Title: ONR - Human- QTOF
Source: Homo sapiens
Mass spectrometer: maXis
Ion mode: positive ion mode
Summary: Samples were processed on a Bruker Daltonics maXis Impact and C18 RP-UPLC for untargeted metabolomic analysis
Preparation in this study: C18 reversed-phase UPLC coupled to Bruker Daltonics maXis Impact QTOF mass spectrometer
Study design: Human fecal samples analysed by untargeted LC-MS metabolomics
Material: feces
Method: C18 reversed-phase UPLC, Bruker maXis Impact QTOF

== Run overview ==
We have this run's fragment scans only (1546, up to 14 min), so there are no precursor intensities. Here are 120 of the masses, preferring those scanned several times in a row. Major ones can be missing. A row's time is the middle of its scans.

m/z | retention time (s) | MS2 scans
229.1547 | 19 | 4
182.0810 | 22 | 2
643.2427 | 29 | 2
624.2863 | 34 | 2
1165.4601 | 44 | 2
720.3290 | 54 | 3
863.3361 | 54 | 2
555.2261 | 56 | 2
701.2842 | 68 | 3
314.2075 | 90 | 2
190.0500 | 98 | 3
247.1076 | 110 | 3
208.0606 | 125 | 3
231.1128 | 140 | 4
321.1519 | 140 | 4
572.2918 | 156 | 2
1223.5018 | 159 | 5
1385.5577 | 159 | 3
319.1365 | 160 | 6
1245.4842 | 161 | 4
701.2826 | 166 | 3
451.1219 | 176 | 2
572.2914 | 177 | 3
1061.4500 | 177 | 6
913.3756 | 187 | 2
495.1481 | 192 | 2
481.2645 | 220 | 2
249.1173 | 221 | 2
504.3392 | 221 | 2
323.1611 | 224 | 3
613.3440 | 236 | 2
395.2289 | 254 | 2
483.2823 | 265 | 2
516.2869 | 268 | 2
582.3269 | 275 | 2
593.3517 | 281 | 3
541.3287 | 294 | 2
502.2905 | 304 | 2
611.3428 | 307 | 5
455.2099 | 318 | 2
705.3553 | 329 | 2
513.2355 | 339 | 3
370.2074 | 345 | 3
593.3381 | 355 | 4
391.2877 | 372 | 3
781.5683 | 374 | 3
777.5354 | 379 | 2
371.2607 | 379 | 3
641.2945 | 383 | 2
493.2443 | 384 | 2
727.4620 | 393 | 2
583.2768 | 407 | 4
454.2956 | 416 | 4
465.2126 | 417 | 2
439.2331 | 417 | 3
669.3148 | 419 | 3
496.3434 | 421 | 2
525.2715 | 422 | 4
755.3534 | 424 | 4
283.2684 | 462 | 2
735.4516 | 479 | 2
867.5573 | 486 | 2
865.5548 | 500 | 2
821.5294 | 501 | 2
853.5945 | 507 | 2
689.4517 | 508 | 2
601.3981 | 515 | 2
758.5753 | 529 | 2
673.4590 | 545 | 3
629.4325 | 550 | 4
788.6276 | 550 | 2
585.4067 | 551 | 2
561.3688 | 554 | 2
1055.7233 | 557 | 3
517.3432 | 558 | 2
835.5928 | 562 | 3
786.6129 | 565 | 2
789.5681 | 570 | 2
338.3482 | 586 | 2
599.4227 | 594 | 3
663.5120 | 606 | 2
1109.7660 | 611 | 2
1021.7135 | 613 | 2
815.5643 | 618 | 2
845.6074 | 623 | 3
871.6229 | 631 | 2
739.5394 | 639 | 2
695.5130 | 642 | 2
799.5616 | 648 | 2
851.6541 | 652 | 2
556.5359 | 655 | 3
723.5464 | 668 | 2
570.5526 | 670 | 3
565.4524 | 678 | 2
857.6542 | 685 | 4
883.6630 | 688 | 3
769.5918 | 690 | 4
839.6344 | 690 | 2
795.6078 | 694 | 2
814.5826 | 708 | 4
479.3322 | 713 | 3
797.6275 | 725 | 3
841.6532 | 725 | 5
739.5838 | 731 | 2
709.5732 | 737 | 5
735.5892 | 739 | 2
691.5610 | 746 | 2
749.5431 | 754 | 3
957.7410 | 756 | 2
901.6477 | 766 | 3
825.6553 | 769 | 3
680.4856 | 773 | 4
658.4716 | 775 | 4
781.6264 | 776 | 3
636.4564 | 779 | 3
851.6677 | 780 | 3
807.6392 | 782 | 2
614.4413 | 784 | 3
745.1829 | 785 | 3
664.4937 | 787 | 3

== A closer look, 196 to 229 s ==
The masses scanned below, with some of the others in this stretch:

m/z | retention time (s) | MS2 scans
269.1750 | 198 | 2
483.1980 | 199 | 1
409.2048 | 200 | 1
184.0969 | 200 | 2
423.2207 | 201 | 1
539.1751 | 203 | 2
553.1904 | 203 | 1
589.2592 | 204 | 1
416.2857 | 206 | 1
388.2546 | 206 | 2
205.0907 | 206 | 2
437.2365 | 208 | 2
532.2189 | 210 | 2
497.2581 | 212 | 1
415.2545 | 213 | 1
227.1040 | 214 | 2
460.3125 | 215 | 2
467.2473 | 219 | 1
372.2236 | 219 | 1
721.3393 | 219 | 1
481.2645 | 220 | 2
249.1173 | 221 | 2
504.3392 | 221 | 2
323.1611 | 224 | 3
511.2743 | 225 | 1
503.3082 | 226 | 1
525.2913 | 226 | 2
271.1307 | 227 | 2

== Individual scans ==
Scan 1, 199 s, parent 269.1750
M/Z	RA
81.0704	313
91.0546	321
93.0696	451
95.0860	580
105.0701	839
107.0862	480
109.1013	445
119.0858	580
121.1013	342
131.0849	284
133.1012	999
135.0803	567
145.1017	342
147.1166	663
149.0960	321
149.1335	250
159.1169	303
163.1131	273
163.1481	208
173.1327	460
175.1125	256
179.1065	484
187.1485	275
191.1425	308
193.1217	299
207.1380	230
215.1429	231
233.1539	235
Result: Level 3: related to the [M+H]+ ion of artemisinin, CC1CCC2C(C)C(=O)OC3OC4(C)CCC1C32OO4, with +H2 -O (-13.9793 Da). That gives C15H24O4 ([M+H]+). The link is tentative.
Peak formulas, by exact mass: 233.1539 = C15H21O2+ (loss of 2 H2O) | 215.1429 = C15H19O+ (loss of 3 H2O) | 193.1217 = C12H17O2+ (loss of C3H8O2) | 191.1425 = C13H19O+ (loss of C2H6O3) | 187.1485 = C14H19+ | 179.1065 = C11H15O2+ (loss of C4H10O2) | 175.1125 = C12H15O+ | 173.1327 = C13H17+ | 163.1481 = C12H19+ | 163.1131 = C11H15O+ | 159.1169 = C12H15+ | 149.1335 = C11H17+ | 149.0960 = C10H13O+ | 147.1166 = C11H15+ | 145.1017 = C11H13+ | 135.0803 = C9H11O+ | 133.1012 = C10H13+ | 131.0849 = C10H11+ | 121.1013 = C9H13+ | 119.0858 = C9H11+ | 109.1013 = C8H13+ | 107.0862 = C8H11+ | 105.0701 = C8H9+ | 95.0860 = C7H11+ | 93.0696 = C7H9+ | 91.0546 = C7H7+

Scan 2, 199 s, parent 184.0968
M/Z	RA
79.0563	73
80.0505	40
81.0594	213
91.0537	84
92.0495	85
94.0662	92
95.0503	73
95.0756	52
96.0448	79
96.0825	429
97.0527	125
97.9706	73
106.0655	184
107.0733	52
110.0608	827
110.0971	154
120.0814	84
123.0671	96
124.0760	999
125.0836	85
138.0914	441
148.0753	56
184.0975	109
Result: Ion C9H14NO3+, likely [M+H]+ of C9H13NO3; structure open. Confidence 0.95.
Peak formulas, by exact mass: 184.0975 = C9H14NO3+ (precursor) | 148.0753 = C9H10NO+ (loss of 2 H2O) | 138.0914 = C8H12NO+ (loss of CH2O2) | 124.0760 = C7H10NO+ (loss of C2H4O2) | 120.0814 = C8H10N+ (loss of CH2O2 + H2O) | 110.0971 = C7H12N+ (loss of C2H2O3) | 110.0608 = C6H8NO+ (loss of C3H6O2) | 106.0655 = C7H8N+ (loss of C2H6O3) | 96.0825 = C6H10N+ (loss of C3H4O3) | 96.0448 = C5H6NO+ (loss of C4H8O2) | 95.0503 = C6H7O+ (loss of C3H7NO2) | 94.0662 = C6H8N+ (loss of C3H6O3) | 92.0495 = C6H6N+ (loss of C3H8O3) | 91.0537 = C7H7+ (loss of C2H7NO3) | 80.0505 = C5H6N+ | 79.0563 = C6H7+

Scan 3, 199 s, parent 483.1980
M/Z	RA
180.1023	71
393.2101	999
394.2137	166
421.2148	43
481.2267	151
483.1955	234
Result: Candidate ion formulas, none certain: C26H31N2O5S+ 0.10.

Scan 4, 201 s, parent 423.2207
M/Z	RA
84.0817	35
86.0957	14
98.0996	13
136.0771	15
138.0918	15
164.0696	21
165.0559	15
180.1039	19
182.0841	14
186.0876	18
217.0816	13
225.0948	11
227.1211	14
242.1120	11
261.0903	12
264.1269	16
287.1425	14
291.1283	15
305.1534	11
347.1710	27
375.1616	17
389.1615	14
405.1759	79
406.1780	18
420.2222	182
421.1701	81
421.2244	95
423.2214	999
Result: By mass alone: 86.0957 C5H12N+, 84.0817 C5H10N+. Commonly read as 84.0817 (lysine or pipecolate immonium), though other structures fit.

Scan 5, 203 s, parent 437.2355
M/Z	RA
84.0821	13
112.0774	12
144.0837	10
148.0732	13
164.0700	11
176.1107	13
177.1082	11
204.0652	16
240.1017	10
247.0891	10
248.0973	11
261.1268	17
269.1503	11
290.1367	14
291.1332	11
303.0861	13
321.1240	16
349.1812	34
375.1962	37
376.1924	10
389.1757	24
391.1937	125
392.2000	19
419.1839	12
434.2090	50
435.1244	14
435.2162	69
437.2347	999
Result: Neutral losses: C2H6O to 391.1937. By mass alone: 84.0821 C5H10N+.

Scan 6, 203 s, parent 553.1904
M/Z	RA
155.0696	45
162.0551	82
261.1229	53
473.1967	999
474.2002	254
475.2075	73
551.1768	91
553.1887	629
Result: Candidate ion formulas, none certain: C21H33N2O15+ 0.10.

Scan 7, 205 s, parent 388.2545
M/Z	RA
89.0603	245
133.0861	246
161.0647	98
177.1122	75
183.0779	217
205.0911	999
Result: Composition C16H38NO9+; not identified further. Some main peaks are unassigned, so the spectrum may be mixed.

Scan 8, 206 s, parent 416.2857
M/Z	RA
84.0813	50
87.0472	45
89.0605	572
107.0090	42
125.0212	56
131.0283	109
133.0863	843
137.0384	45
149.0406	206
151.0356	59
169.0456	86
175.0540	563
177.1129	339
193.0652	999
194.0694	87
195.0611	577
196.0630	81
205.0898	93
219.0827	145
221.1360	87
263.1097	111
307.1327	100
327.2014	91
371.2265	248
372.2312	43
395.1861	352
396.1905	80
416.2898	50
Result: Neutral losses: C2H7N to 371.2265. By mass alone: 89.0605 C4H9O2+, 84.0813 C5H10N+. Commonly read as 89.0605 (polyethylene glycol unit), though other structures fit.

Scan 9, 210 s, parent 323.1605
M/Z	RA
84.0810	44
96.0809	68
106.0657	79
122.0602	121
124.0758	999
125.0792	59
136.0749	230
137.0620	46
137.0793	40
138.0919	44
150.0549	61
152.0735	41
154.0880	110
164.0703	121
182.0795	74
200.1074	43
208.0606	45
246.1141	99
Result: Composition C16H23N2O5+; not identified further. Confidence 0.98.
Peak formulas, by exact mass: 246.1141 = C14H16NO3+ (loss of C2H7NO2) | 208.0606 = C10H10NO4+ | 200.1074 = C13H14NO+ | 164.0703 = C9H10NO2+ | 154.0880 = C8H12NO2+ | 150.0549 = C8H8NO2+ | 138.0919 = C8H12NO+ | 137.0620 = C8H9O2+ | 124.0758 = C7H10NO+ | 122.0602 = C7H8NO+ | 106.0657 = C7H8N+ | 96.0809 = C6H10N+ | 84.0810 = C5H10N+

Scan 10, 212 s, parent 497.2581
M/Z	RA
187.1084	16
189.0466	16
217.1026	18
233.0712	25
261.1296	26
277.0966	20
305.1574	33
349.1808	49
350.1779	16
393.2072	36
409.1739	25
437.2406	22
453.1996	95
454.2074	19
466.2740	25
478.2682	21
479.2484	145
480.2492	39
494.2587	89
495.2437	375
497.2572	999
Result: Neutral losses: H2O to 479.2484. Candidate ion formulas, none certain: C30H33N4O3+ 0.17.

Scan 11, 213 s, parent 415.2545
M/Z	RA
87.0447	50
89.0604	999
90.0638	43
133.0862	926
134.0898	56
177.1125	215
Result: Putatively Nonaethylene glycol (C18H38O10, [M+H]+): OCCOCCOCCOCCOCCOCCOCCOCCOCCO. Compound class: Organic oxygen compounds / Organooxygen compounds.
Peak formulas, by exact mass: 177.1125 = C8H17O4+ (piece *CCOCCOCCOCCO) | 133.0862 = C6H13O3+ (piece *CCOCCOCCO) | 89.0604 = C4H9O2+ (piece *CCOCCO) | 87.0447 = C4H7O2+

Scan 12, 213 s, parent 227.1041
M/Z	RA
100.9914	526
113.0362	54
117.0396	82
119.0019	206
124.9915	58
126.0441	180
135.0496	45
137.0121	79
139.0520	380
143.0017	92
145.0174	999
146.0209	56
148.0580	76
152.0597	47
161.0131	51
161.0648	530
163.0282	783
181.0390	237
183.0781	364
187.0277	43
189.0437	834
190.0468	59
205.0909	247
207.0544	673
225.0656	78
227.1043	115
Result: Candidate ion formulas, none certain: C10H15N2O4+ 0.11.

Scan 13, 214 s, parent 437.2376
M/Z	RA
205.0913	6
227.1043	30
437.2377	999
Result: Comes out with scan 11, and together they fit one molecule, C18H38O10, as [M+H]+ there and [M+Na]+ here. Likely Nonaethylene glycol, OCCOCCOCCOCCOCCOCCOCCOCCOCCO (C18H38O10, [M+Na]+). Confidence 0.86. Likely class: Organooxygen compounds. Another ion of the same compound would help confirm this.

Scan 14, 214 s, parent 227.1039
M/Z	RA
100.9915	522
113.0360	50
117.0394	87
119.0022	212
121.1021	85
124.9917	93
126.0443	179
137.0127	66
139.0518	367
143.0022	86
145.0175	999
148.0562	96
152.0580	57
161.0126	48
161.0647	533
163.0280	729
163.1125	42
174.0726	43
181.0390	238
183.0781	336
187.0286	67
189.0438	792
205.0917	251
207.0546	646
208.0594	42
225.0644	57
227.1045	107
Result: By mass alone: 121.1021 C9H13+. Candidate ion formulas, none certain: C10H15N2O4+ 0.09.

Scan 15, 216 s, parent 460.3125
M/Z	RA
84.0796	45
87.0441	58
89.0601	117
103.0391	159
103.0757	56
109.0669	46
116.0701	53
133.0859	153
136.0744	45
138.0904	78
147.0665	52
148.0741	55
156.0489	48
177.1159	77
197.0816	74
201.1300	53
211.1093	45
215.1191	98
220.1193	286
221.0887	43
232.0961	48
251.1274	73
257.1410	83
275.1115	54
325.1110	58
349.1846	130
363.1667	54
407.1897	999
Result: By mass alone: 116.0701 C5H10NO2+, 103.0391 C4H7O3+, 89.0601 C4H9O2+, 87.0441 C4H7O2+.

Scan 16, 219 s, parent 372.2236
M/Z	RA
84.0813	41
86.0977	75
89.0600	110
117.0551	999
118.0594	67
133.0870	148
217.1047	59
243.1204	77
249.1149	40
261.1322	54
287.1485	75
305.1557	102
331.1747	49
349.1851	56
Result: Ion formula probably C15H34NO9+. Confidence 0.68. Likely class: Carboxylic acids and derivatives.
Peak formulas, by exact mass: 287.1485 = C14H23O6+ | 261.1322 = C12H21O6+ | 133.0870 = C6H13O3+ | 117.0551 = C5H9O3+ | 89.0600 = C4H9O2+
Ranked candidates for C15H30O9 [M+NH4]+: O=C(O)CCOCCOCCOCCOCCOCCOCCO (0.47) | COCC(=O)OCCOCCOCCOCCOCCOCCO (0.05) | COC(=O)COCCOCCOCCOCCOCCOCCO (0.04) | other (0.44)

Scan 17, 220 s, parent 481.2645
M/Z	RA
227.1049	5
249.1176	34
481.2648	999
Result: Composition C20H42NaO11+; not identified further. Another ion of the same compound would help confirm this.

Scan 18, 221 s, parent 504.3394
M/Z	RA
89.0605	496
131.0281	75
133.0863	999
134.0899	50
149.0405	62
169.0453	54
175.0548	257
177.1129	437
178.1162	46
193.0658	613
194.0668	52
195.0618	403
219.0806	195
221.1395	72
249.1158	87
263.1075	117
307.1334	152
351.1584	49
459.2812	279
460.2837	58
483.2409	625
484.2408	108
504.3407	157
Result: Ion formula probably C22H50NO11+. The call may need more than this one scan. Confidence 0.69.
Peak formulas, by exact mass: 504.3407 = C22H50NO11+ (precursor) | 459.2812 = C20H43O11+ (loss of C2H7N) | 221.1395 = C10H21O5+ | 193.0658 = C14H9O+ | 177.1129 = C8H17O4+ | 133.0863 = C6H13O3+ | 89.0605 = C4H9O2+
Ranked candidates for C22H46O11 [M+NH4]+: CCOCCOCCOCCOCCOCCOCCOCCOCCOCCOCCO (0.06) | OCCOCCOCCOCCOCCCCOCCOCCOCCOCCOCCO (0.04) | other (0.90)

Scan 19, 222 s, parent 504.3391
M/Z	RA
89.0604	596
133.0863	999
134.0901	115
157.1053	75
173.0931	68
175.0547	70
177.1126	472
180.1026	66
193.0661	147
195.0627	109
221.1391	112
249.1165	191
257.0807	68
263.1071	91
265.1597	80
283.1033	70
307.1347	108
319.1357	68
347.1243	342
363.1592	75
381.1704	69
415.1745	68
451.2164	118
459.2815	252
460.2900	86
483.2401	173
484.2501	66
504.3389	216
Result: Neutral losses: C2H7N to 459.2815. By mass alone: 89.0604 C4H9O2+. Commonly read as 89.0604 (polyethylene glycol unit), though other structures fit. Candidate ion formulas, none certain: C26H50NO6S+ 0.21.

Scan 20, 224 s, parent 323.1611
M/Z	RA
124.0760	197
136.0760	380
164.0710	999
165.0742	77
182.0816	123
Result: Ion formula probably C16H23N2O5+. Confidence 0.51.
Peak formulas, by exact mass: 182.0816 = C9H12NO3+ | 164.0710 = C9H10NO2+ | 136.0760 = C8H10NO+ | 124.0760 = C7H10NO+

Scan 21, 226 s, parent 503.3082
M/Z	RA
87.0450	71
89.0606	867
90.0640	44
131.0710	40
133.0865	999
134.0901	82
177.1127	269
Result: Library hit: undecaethylene glycol; C22H46O12; [M+H]+; O(CCO)CCOCCOCCOCCOCCOCCOCCOCCOCCOCCO. Stereochemistry is not determined. Compound class: Organic oxygen compounds / Organooxygen compounds.
Peak formulas, by exact mass: 177.1127 = C8H17O4+ (piece *CCOCCOCCOCCO) | 133.0865 = C6H13O3+ (piece *CCOCCOCCO) | 131.0710 = C6H11O3+ | 89.0606 = C4H9O2+ (piece *CCOCCO) | 87.0450 = C4H7O2+

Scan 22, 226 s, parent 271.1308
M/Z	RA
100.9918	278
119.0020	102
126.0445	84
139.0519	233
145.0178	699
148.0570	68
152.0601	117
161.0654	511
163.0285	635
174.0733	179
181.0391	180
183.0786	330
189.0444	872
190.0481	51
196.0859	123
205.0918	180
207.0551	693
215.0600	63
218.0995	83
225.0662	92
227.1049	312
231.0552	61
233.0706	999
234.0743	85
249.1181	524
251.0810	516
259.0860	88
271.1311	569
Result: Likely calcium adduct ion: CaC9H24N2O3Na+. Confidence 0.55.

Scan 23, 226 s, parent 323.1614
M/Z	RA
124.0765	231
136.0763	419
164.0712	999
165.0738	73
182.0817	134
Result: Ion formula probably C16H23N2O5+. Confidence 0.51.
Peak formulas, by exact mass: 182.0817 = C9H12NO3+ | 164.0712 = C9H10NO2+ | 136.0763 = C8H10NO+ | 124.0765 = C7H10NO+

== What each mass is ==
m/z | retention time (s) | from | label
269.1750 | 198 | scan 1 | probably C15H24O4 [M+H]+
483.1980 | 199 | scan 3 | not assigned
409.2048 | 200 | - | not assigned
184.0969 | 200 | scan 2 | probably C9H13NO3 [M+H]+
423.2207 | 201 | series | likely an ethoxylated polymer, in a series with steps of C2H4O
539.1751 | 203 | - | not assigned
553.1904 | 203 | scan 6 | not assigned
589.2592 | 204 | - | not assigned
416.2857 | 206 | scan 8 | not assigned
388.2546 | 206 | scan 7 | probably C16H38NO9+ (the spectrum may be mixed)
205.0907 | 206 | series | likely an ethoxylated polymer, in a series with steps of C2H4O
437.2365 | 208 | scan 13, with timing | probably [M+Na]+ of the molecule that gives 415.2545 (putatively Nonaethylene glycol), usually a lab contaminant
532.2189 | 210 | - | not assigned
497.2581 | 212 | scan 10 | not assigned
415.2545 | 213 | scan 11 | putatively Nonaethylene glycol, C18H38O10 [M+H]+, usually a lab contaminant
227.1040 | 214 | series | likely an ethoxylated polymer, in a series with steps of C2H4O
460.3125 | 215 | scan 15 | not assigned
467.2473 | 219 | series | likely an ethoxylated polymer, in a series with steps of C2H4O
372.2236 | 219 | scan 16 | tentatively C15H34NO9+
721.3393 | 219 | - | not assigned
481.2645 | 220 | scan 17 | probably C20H42NaO11+, in a PEG-type series, so probably a contaminant
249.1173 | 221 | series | likely an ethoxylated polymer, in a series with steps of C2H4O
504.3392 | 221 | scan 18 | tentatively C22H50NO11+
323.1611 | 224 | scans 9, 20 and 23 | C16H23N2O5+
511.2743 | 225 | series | likely an ethoxylated polymer, in a series with steps of C2H4O
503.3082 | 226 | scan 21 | putatively undecaethylene glycol, C22H46O12 [M+H]+, usually a lab contaminant
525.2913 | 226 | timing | probably [M+Na]+ of the molecule that gives 503.3082 (putatively undecaethylene glycol), usually a lab contaminant
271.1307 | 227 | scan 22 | probably a calcium adduct ion, in a PEG-type series, so probably a contaminant

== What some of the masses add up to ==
- At 213 s, 2 masses probably come from one molecule, putatively Nonaethylene glycol (C18H38O10), usually a lab contaminant: 415.2545 [M+H]+ and 437.2365 [M+Na]+.
- At 226 s, 2 masses probably come from one molecule, putatively undecaethylene glycol (C22H46O12), usually a lab contaminant: 503.3082 [M+H]+ and 525.2913 [M+Na]+.